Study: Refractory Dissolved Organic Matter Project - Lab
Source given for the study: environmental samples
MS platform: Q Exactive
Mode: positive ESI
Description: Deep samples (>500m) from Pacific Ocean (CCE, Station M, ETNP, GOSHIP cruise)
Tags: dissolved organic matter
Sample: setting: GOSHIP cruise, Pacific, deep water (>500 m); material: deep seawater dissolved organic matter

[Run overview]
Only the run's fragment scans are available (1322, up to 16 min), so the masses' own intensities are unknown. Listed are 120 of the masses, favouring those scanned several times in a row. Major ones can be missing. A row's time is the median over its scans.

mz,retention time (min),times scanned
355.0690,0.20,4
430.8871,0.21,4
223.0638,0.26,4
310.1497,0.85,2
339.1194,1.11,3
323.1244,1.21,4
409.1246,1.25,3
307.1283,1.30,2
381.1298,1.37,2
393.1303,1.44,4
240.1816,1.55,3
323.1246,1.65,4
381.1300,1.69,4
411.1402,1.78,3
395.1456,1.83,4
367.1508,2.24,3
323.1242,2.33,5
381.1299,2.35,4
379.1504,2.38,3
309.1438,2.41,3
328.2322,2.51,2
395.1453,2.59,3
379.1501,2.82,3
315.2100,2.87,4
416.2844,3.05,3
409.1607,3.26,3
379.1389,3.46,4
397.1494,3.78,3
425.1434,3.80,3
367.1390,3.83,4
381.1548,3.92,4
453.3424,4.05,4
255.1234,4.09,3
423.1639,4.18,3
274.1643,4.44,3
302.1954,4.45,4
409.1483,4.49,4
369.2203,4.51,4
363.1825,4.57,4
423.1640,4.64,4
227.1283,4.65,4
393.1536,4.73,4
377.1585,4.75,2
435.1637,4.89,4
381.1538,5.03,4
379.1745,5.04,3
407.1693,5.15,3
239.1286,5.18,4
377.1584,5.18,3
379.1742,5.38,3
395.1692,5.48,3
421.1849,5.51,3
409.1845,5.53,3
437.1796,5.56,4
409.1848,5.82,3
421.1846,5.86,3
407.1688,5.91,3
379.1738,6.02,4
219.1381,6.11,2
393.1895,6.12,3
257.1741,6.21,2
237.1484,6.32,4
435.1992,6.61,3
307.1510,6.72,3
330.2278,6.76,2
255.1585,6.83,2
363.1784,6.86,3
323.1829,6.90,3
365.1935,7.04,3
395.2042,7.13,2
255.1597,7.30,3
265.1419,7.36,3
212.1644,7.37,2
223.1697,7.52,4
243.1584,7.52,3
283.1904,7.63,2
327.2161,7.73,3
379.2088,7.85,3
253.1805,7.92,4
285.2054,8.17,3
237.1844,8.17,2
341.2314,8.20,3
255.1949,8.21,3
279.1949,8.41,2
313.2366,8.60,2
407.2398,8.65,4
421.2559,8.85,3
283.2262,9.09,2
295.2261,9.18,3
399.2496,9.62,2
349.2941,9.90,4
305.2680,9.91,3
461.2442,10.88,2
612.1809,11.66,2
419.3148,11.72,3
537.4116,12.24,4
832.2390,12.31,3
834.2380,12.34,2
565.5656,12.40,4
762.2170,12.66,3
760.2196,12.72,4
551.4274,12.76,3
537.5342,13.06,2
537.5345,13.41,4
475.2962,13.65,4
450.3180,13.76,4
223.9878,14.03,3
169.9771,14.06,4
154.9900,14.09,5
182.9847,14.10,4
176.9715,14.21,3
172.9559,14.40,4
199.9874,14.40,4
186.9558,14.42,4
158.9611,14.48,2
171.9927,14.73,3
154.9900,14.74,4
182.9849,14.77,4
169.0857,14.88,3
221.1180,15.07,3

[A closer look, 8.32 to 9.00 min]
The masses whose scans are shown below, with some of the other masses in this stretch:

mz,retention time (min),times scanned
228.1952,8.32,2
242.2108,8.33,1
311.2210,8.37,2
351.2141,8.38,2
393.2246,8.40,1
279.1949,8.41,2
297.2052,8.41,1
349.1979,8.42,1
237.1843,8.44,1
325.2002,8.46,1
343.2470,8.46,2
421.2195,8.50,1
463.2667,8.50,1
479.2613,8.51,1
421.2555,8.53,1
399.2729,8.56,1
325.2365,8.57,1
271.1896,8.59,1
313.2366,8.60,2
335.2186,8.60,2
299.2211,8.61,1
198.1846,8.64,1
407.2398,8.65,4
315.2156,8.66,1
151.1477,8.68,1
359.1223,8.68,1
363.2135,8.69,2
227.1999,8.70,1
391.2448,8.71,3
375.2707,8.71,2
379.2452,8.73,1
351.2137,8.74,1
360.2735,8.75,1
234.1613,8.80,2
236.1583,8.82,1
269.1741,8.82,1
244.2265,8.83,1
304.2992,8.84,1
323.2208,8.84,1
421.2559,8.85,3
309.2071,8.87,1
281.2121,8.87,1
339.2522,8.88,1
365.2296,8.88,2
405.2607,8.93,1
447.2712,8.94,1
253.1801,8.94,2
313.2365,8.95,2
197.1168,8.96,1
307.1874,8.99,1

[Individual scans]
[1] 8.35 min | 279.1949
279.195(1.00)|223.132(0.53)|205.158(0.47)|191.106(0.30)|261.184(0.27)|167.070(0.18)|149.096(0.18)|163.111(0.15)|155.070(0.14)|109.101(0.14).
Composition C17H27O3+; not identified further.
Peaks:
  279.195 = C17H27O3+ (precursor)
  261.184 = C17H25O2+ (loss of H2O)
  223.132 = C13H19O3+ (loss of C4H8)
  205.158 = C14H21O+ (loss of C3H6O2)
  191.106 = C12H15O2+ (loss of C5H12O)
  167.070 = C9H11O3+
  163.111 = C11H15O+
  155.070 = C8H11O3+
  149.096 = C10H13O+
  109.101 = C8H13+

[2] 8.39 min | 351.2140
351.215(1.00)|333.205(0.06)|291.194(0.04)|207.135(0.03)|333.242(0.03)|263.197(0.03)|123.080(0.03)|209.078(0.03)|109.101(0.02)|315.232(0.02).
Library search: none. No formula scored well. By mass alone: 123.080 C8H11O+, 109.101 C8H13+.

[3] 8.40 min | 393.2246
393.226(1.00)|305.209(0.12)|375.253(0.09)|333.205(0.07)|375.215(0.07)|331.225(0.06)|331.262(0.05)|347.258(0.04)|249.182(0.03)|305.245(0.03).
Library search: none. No formula scored well.

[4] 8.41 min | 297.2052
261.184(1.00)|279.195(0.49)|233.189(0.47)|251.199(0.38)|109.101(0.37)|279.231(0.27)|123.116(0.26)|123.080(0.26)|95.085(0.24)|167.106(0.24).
Composition C17H29O4+; not identified further.
Peaks:
  279.195 = C17H27O3+ (loss of H2O)
  261.184 = C17H25O2+ (loss of 2 H2O)
  251.199 = C16H27O2+ (loss of CH2O2)
  233.189 = C16H25O+ (loss of CH2O2 + H2O)
  167.106 = C10H15O2+
  123.116 = C9H15+
  123.080 = C8H11O+
  109.101 = C8H13+
  95.085 = C7H11+

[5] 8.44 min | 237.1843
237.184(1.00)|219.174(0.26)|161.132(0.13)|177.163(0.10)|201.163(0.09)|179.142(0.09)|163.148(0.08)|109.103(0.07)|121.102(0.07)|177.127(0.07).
Composition C15H25O2+; not identified further.
Peaks:
  237.184 = C15H25O2+ (precursor)
  219.174 = C15H23O+ (loss of H2O)
  201.163 = C15H21+ (loss of 2 H2O)
  179.142 = C12H19O+ (loss of C3H6O)
  177.163 = C13H21+ (loss of C2H4O2)
  177.127 = C12H17O+ (loss of C3H8O)
  163.148 = C12H19+ (loss of C3H6O2)
  161.132 = C12H17+ (loss of C3H8O2)

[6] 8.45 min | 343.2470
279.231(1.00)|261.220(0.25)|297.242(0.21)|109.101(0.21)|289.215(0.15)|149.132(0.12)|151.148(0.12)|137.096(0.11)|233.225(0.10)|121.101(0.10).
Likely formula C19H34O5 ([M+H]+, ion C19H35O5+).
Peaks:
  289.215 = C19H29O2+ (loss of 3 H2O)
  279.231 = C18H31O2+ (loss of CH2O2 + H2O)
  261.220 = C18H29O+
  233.225 = C17H29+
  151.148 = C11H19+
  149.132 = C11H17+
  137.096 = C9H13O+
  121.101 = C9H13+
  109.101 = C8H13+

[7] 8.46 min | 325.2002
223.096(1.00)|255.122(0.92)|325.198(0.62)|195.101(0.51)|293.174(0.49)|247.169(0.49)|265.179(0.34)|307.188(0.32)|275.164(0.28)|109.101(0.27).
Composition C18H29O5+; not identified further.
Peaks:
  325.198 = C18H29O5+ (precursor)
  307.188 = C18H27O4+ (loss of H2O)
  293.174 = C17H25O4+ (loss of CH4O)
  275.164 = C17H23O3+
  265.179 = C16H25O3+ (loss of C2H4O2)
  255.122 = C13H19O5+ (loss of C5H10)
  247.169 = C16H23O2+ (loss of C2H6O3)
  223.096 = C12H15O4+
  195.101 = C11H15O3+
  109.101 = C8H13+

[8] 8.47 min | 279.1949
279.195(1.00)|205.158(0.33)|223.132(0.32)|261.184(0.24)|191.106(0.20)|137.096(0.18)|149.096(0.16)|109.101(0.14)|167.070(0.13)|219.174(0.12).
Composition C17H27O3+; not identified further.
Peaks:
  279.195 = C17H27O3+ (precursor)
  261.184 = C17H25O2+ (loss of H2O)
  223.132 = C13H19O3+ (loss of C4H8)
  219.174 = C15H23O+ (loss of C2H4O2)
  205.158 = C14H21O+ (loss of C3H6O2)
  191.106 = C12H15O2+ (loss of C5H12O)
  167.070 = C9H11O3+
  149.096 = C10H13O+
  137.096 = C9H13O+
  109.101 = C8H13+

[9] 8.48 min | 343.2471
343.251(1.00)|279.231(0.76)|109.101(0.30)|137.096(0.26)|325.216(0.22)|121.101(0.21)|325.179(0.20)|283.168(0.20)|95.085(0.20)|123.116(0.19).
Composition C19H35O5+; not identified further.
Structure candidates for C19H34O5 [M+H]+, most likely first:
  19% 2,2,14,14-tetramethyl-8-oxopentadecanedioic acid, CC(C)(CCCCCC(=O)CCCCCC(C)(C)C(=O)O)C(=O)O
  5% 10-oxononadecanedioic acid, O=C(O)CCCCCCCCC(=O)CCCCCCCCC(=O)O (in silico)
  76% other
Peaks:
  279.231 = C18H31O2+ (loss of CH2O2 + H2O)
  137.096 = C9H13O+
  123.116 = C9H15+
  121.101 = C9H13+
  109.101 = C8H13+
  95.085 = C7H11+

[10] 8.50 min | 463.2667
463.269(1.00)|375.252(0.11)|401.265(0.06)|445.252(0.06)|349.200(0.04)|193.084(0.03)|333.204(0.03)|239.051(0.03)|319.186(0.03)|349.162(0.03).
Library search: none. No formula scored well.

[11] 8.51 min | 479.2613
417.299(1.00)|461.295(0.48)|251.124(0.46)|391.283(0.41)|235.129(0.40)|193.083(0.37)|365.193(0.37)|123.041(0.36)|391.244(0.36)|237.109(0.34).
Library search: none. No formula scored well.

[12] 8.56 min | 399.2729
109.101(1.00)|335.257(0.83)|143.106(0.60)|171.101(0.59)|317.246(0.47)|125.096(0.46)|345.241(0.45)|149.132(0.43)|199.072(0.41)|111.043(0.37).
Likely formula C22H38O6 ([M+H]+, ion C22H39O6+).
Peaks:
  345.241 = C22H33O3+ (loss of 3 H2O)
  335.257 = C21H35O3+ (loss of CH2O2 + H2O)
  317.246 = C21H33O2+
  171.101 = C9H15O3+
  149.132 = C11H17+
  143.106 = C8H15O2+
  125.096 = C8H13O+
  111.043 = C6H7O2+
  109.101 = C8H13+

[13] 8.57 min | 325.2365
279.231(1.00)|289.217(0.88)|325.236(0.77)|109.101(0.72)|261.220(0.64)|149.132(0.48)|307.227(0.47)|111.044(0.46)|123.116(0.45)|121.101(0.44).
Composition C19H33O4+; not identified further.
Peaks:
  325.236 = C19H33O4+ (precursor)
  279.231 = C18H31O2+ (loss of CH2O2)
  261.220 = C18H29O+ (loss of CH2O2 + H2O)
  149.132 = C11H17+
  123.116 = C9H15+
  121.101 = C9H13+
  111.044 = C6H7O2+
  109.101 = C8H13+

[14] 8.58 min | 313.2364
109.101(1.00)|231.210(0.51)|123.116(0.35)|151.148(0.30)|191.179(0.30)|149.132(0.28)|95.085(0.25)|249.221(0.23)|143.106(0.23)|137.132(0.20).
Likely formula C18H32O4 ([M+H]+, ion C18H33O4+).
Peaks:
  249.221 = C17H29O+ (loss of CH2O2 + H2O)
  231.210 = C17H27+
  191.179 = C14H23+
  151.148 = C11H19+
  149.132 = C11H17+
  143.106 = C8H15O2+
  137.132 = C10H17+
  123.116 = C9H15+
  109.101 = C8H13+
  95.085 = C7H11+

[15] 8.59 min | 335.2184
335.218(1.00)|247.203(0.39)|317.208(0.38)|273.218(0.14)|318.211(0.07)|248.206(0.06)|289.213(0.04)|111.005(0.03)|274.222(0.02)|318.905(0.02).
Elutes with scan 14, and the two masses fit one molecule, C18H32O4, as [M+H]+ there and [M+Na]+ here. The ion is then C18H32NaO4+.
Peaks:
  335.218 = C18H32NaO4+ (precursor)
  317.208 = C18H30NaO3+ (loss of H2O)
  289.213 = C17H30NaO2+ (loss of CH2O2)
  273.218 = C17H30NaO+ (loss of CH2O3)
  247.203 = C15H28NaO+ (loss of C3H4O3)
  111.005 = C3H4NaO3+

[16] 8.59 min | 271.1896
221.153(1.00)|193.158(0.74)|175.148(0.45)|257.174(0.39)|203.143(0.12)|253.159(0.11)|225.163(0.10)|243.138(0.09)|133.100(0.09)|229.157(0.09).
Likely formula C15H26O4 ([M+H]+, ion C15H27O4+).
Peaks:
  257.174 = C14H25O4+ (loss of CH2)
  221.153 = C14H21O2+
  203.143 = C14H19O+
  193.158 = C13H21O+ (loss of C2H6O3)
  175.148 = C13H19+
  133.100 = C10H13+

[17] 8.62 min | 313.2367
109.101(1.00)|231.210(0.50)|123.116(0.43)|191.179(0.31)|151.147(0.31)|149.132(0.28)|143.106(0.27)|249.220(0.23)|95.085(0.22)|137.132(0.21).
Composition C18H33O4+; not identified further.
Peaks:
  249.220 = C17H29O+ (loss of CH2O2 + H2O)
  231.210 = C17H27+
  191.179 = C14H23+
  151.147 = C11H19+
  149.132 = C11H17+
  143.106 = C8H15O2+
  137.132 = C10H17+
  123.116 = C9H15+
  109.101 = C8H13+
  95.085 = C7H11+

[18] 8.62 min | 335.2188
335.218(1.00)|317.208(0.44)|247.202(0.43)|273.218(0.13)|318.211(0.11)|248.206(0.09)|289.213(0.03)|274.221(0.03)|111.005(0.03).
Elutes with scan 14, and together they fit one molecule, C18H32O4, as [M+H]+ there and [M+Na]+ here. That would make the ion C18H32NaO4+.
Peaks:
  335.218 = C18H32NaO4+ (precursor)
  317.208 = C18H30NaO3+ (loss of H2O)
  289.213 = C17H30NaO2+ (loss of CH2O2)
  273.218 = C17H30NaO+ (loss of CH2O3)
  247.202 = C15H28NaO+ (loss of C3H4O3)
  111.005 = C3H4NaO3+

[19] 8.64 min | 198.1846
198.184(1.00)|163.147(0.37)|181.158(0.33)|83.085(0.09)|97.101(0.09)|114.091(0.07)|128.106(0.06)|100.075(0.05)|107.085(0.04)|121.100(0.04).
Composition C12H24NO+; not identified further.
Peaks:
  198.184 = C12H24NO+ (precursor)
  181.158 = C12H21O+ (loss of NH3)
  163.147 = C12H19+ (loss of H2O + NH3)
  128.106 = C7H14NO+ (loss of C5H10)
  121.100 = C9H13+
  114.091 = C6H12NO+ (loss of C6H12)
  107.085 = C8H11+
  100.075 = C5H10NO+ (loss of C7H14)
  97.101 = C7H13+
  83.085 = C6H11+

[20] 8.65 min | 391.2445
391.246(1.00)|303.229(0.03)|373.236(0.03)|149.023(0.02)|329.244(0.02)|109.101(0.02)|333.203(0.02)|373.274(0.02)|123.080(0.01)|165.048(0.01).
Best ion formula, uncertain: C21H36NaO5+.
Peaks:
  391.246 = C21H36NaO5+ (precursor)
  333.203 = C18H30NaO4+ (loss of C3H6O)
  329.244 = C20H34NaO2+ (loss of CH2O3)
  149.023 = C8H5O3+
  123.080 = C8H11O+
  109.101 = C8H13+

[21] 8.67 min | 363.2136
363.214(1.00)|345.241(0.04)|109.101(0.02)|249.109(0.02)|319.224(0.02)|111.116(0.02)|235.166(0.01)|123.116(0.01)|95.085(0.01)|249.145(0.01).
Best ion formula, uncertain: C19H32NaO5+.
Peaks:
  363.214 = C19H32NaO5+ (precursor)
  319.224 = C18H32NaO3+ (loss of CO2)
  249.145 = C13H22NaO3+
  249.109 = C12H18NaO4+
  235.166 = C13H24NaO2+
  123.116 = C9H15+
  111.116 = C8H15+
  109.101 = C8H13+
  95.085 = C7H11+

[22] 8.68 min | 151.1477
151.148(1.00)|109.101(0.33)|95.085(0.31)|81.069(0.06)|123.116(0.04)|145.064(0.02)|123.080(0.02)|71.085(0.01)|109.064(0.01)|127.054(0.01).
Composition C11H19+; not identified further.
Peaks:
  151.148 = C11H19+ (precursor)
  123.116 = C9H15+ (loss of C2H4)
  109.101 = C8H13+ (loss of C3H6)
  95.085 = C7H11+ (loss of C4H8)
  81.069 = C6H9+ (loss of C5H10)

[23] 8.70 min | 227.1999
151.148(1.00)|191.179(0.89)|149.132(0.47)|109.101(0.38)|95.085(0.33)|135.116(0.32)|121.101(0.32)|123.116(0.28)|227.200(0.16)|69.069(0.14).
Composition C14H27O2+; not identified further.
Peaks:
  227.200 = C14H27O2+ (precursor)
  191.179 = C14H23+ (loss of 2 H2O)
  151.148 = C11H19+ (loss of C3H8O2)
  149.132 = C11H17+
  123.116 = C9H15+
  121.101 = C9H13+
  109.101 = C8H13+
  95.085 = C7H11+
  69.069 = C5H9+

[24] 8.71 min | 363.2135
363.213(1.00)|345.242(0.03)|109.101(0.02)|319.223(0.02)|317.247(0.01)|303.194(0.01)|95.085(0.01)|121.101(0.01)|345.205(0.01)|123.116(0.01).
Best ion formula, uncertain: C19H32NaO5+.
Peaks:
  363.213 = C19H32NaO5+ (precursor)
  319.223 = C18H32NaO3+ (loss of CO2)
  303.194 = C19H27O3+
  123.116 = C9H15+
  121.101 = C9H13+
  109.101 = C8H13+
  95.085 = C7H11+

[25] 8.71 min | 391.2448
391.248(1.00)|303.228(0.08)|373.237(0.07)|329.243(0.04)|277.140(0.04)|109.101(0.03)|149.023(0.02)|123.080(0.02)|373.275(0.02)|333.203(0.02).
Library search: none. No formula scored well. By mass alone: 123.080 C8H11O+, 109.101 C8H13+.

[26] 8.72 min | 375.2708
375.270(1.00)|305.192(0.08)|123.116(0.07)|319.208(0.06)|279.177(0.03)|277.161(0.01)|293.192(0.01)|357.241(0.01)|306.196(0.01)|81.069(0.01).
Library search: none. Ranked ion formulas (unconfirmed): C24H39OS+, score 0.15. Neutral losses: C4H8 to 319.208. By mass alone: 123.116 C9H15+, 81.069 C6H9+.

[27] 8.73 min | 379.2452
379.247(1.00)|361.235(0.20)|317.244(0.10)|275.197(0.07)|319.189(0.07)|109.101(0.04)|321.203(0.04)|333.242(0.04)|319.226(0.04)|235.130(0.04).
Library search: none. No formula scored well. Neutral losses: H2O to 361.235. By mass alone: 109.101 C8H13+.

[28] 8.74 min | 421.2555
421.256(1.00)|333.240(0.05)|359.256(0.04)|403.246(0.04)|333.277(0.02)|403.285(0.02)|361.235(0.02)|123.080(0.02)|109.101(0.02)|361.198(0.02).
Likely formula C22H38O6 ([M+Na]+, ion C22H38NaO6+).
Peaks:
  421.256 = C22H38NaO6+ (precursor)
  361.235 = C22H33O4+
  361.198 = C19H30NaO5+ (loss of C3H8O)
  333.240 = C21H33O3+
  123.080 = C8H11O+
  109.101 = C8H13+

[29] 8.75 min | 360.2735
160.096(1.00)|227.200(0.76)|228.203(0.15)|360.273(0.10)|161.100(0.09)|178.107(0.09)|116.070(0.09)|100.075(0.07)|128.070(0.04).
Composition C19H38NO5+; not identified further.
Peaks:
  360.273 = C19H38NO5+ (precursor)
  227.200 = C14H27O2+
  178.107 = C7H16NO4+
  160.096 = C7H14NO3+
  128.070 = C6H10NO2+
  116.070 = C5H10NO2+
  100.075 = C5H10NO+

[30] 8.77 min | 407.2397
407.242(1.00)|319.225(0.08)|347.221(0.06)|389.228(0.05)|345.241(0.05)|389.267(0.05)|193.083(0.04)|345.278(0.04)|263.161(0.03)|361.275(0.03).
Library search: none. Ranked ion formulas (unconfirmed): C21H36NaO6+, score 0.50. If right, neutral C21H36O6, [M+Na]+. Under C21H36NaO6+: assigned ions: 389.228 C21H34NaO5+, 347.221 C21H31O4+, 319.225 C20H31O3+, 263.161 C14H24NaO3+, 193.083 C9H14NaO3+. Neutral losses: H2O to 389.228.

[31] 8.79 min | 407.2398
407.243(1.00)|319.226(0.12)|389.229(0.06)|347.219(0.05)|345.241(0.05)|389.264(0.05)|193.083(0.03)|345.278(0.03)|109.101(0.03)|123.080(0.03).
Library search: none. Ranked ion formulas (unconfirmed): C21H36NaO6+, score 0.18. Neutral losses: H2O to 389.229, C2H4O2 to 347.219. By mass alone: 123.080 C8H11O+, 109.101 C8H13+.

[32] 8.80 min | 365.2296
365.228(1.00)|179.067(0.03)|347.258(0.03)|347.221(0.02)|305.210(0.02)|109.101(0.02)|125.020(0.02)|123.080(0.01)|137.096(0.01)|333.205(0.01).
Composition C19H34NaO5+; not identified further. Another ion of the same compound would help confirm this.
Peaks:
  365.228 = C19H34NaO5+ (precursor)
  305.210 = C19H29O3+
  179.067 = C8H12NaO3+
  137.096 = C9H13O+
  125.020 = C4H6NaO3+
  123.080 = C8H11O+
  109.101 = C8H13+

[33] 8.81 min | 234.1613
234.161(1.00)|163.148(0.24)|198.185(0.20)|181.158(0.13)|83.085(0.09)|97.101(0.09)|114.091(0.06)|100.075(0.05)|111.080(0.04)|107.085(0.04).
Best ion formula, uncertain: C12H25ClNO+.
Peaks:
  234.161 = C12H25ClNO+ (precursor)
  198.185 = C12H24NO+ (loss of HCl)
  114.091 = C6H12NO+
  111.080 = C7H11O+
  107.085 = C8H11+
  100.075 = C5H10NO+
  97.101 = C7H13+
  83.085 = C6H11+

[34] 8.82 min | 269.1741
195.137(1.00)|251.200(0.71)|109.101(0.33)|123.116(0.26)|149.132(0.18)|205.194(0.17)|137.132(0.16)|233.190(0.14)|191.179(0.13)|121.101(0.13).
Composition C15H25O4+; not identified further.
Peaks:
  195.137 = C12H19O2+ (loss of C3H6O2)
  191.179 = C14H23+ (loss of CH2O4)
  149.132 = C11H17+
  137.132 = C10H17+
  123.116 = C9H15+
  121.101 = C9H13+
  109.101 = C8H13+

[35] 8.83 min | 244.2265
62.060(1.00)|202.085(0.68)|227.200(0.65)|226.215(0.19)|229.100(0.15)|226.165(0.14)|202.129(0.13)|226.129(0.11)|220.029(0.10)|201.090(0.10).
Level 3: NAE 12:0 | C14H29NO2 | [M+H]+. The spectrum gives chain length, not branching or attachment site.
Peaks:
  227.200 = C14H27O2+ (loss of NH3)
  226.215 = C14H28NO+ (loss of H2O)
  62.060 = C2H8NO+

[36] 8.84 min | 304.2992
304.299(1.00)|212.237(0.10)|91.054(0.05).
Benzododecinium, CCCCCCCCCCCC[N+](C)(C)Cc1ccccc1 or a close isomer (C21H38N, [M]+). Likely class: Benzene and substituted derivatives.
Peaks:
  304.299 = C21H38N+ (precursor)
  212.237 = C14H30N+ (loss of C7H8)
  91.054 = C7H7+

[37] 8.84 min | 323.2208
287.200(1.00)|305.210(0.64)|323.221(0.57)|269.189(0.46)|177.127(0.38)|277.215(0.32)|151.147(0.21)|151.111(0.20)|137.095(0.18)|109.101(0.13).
Composition C19H31O4+; not identified further.
Peaks:
  323.221 = C19H31O4+ (precursor)
  305.210 = C19H29O3+ (loss of H2O)
  287.200 = C19H27O2+ (loss of 2 H2O)
  277.215 = C18H29O2+ (loss of CH2O2)
  269.189 = C19H25O+ (loss of 3 H2O)
  177.127 = C12H17O+
  151.147 = C11H19+
  151.111 = C10H15O+
  137.095 = C9H13O+
  109.101 = C8H13+

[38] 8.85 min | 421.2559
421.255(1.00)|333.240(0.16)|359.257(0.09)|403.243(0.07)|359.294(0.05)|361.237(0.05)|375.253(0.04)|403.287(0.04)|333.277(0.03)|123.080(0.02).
Likely formula C22H38O6 ([M+Na]+, ion C22H38NaO6+).
Peaks:
  421.255 = C22H38NaO6+ (precursor)
  403.243 = C22H36NaO5+ (loss of H2O)
  333.240 = C19H34NaO3+ (loss of C3H4O3)
  123.080 = C8H11O+

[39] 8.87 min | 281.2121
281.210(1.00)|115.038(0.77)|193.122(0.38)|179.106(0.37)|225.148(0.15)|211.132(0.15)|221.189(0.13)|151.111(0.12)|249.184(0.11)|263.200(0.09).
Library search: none. No formula scored well. Neutral losses: H2O to 263.200. By mass alone: 151.111 C10H15O+, 115.038 C5H7O3+.

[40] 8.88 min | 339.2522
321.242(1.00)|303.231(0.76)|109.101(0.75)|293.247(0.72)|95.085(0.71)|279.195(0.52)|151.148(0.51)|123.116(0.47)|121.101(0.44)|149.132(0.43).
Likely formula C20H34O4 ([M+H]+, ion C20H35O4+).
Peaks:
  321.242 = C20H33O3+ (loss of H2O)
  303.231 = C20H31O2+ (loss of 2 H2O)
  293.247 = C19H33O2+ (loss of CH2O2)
  279.195 = C17H27O3+ (loss of C3H8O)
  151.148 = C11H19+
  149.132 = C11H17+
  123.116 = C9H15+
  121.101 = C9H13+
  109.101 = C8H13+
  95.085 = C7H11+

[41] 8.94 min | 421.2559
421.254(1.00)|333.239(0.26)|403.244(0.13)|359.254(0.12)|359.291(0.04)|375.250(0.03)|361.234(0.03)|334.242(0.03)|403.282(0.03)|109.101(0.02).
Likely formula C22H38O6 ([M+Na]+, ion C22H38NaO6+). A better scan would help confirm this.
Peaks:
  421.254 = C22H38NaO6+ (precursor)
  403.244 = C22H36NaO5+ (loss of H2O)
  375.250 = C21H36NaO4+ (loss of CH2O2)
  361.234 = C20H34NaO4+ (loss of C2H4O2)
  359.254 = C21H36NaO3+ (loss of CH2O3)
  333.239 = C19H34NaO3+ (loss of C3H4O3)
  109.101 = C8H13+

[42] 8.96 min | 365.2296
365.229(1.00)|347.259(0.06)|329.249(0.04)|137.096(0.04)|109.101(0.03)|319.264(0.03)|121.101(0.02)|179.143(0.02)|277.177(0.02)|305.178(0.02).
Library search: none. No formula scored well. By mass alone: 137.096 C9H13O+, 121.101 C9H13+, 109.101 C8H13+.

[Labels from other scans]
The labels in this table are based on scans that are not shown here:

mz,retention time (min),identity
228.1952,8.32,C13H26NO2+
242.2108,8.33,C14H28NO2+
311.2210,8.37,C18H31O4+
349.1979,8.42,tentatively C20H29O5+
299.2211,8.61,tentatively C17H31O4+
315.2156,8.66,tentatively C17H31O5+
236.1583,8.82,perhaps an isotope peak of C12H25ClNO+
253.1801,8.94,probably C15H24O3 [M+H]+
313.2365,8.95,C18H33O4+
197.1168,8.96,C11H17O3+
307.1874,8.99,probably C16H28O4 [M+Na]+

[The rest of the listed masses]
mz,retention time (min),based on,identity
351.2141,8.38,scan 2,no label
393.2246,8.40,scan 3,no label
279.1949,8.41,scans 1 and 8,C17H27O3+
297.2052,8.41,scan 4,C17H29O4+
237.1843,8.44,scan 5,C15H25O2+
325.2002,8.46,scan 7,C18H29O5+
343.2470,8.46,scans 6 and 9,probably C19H34O5 [M+H]+
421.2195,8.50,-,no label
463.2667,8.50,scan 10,no label
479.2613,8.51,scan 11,no label
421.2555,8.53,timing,probably [M+Na]+ of the molecule that gives 399.2729 (C22H38O6)
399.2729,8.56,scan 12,probably C22H38O6 [M+H]+
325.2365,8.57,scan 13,C19H33O4+
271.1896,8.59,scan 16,probably C15H26O4 [M+H]+
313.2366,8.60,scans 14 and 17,probably C18H32O4 [M+H]+
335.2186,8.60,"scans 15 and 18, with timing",probably [M+Na]+ of the molecule that gives 313.2366 (C18H32O4)
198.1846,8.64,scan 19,C12H24NO+
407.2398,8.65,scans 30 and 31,no label
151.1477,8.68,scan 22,C11H19+
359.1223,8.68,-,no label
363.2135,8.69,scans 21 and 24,tentatively C19H32NaO5+
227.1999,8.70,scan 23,C14H27O2+
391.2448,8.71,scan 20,tentatively C21H36NaO5+
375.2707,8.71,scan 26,no label
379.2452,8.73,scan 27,no label
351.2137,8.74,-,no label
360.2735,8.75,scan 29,C19H38NO5+
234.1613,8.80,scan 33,tentatively C12H25ClNO+
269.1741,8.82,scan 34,C15H25O4+
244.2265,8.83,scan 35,"NAE 12:0, C14H29NO2 [M+H]+"
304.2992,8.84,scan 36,"Benzododecinium or an isomer, C21H38N [M]+, usually a lab contaminant"
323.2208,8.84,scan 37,C19H31O4+
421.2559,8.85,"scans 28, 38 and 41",probably C22H38O6 [M+Na]+
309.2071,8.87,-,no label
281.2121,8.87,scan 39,no label
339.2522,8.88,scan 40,probably C20H34O4 [M+H]+
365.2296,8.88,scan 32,probably C19H34NaO5+
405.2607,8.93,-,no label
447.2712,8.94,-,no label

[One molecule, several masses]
- At 8.56 min, 2 masses probably come from one molecule, C22H38O6: 399.2729 [M+H]+ and 421.2555 [M+Na]+.
- At 8.60 min, 2 masses probably come from one molecule, C18H32O4: 313.2366 [M+H]+ and 335.2186 [M+Na]+.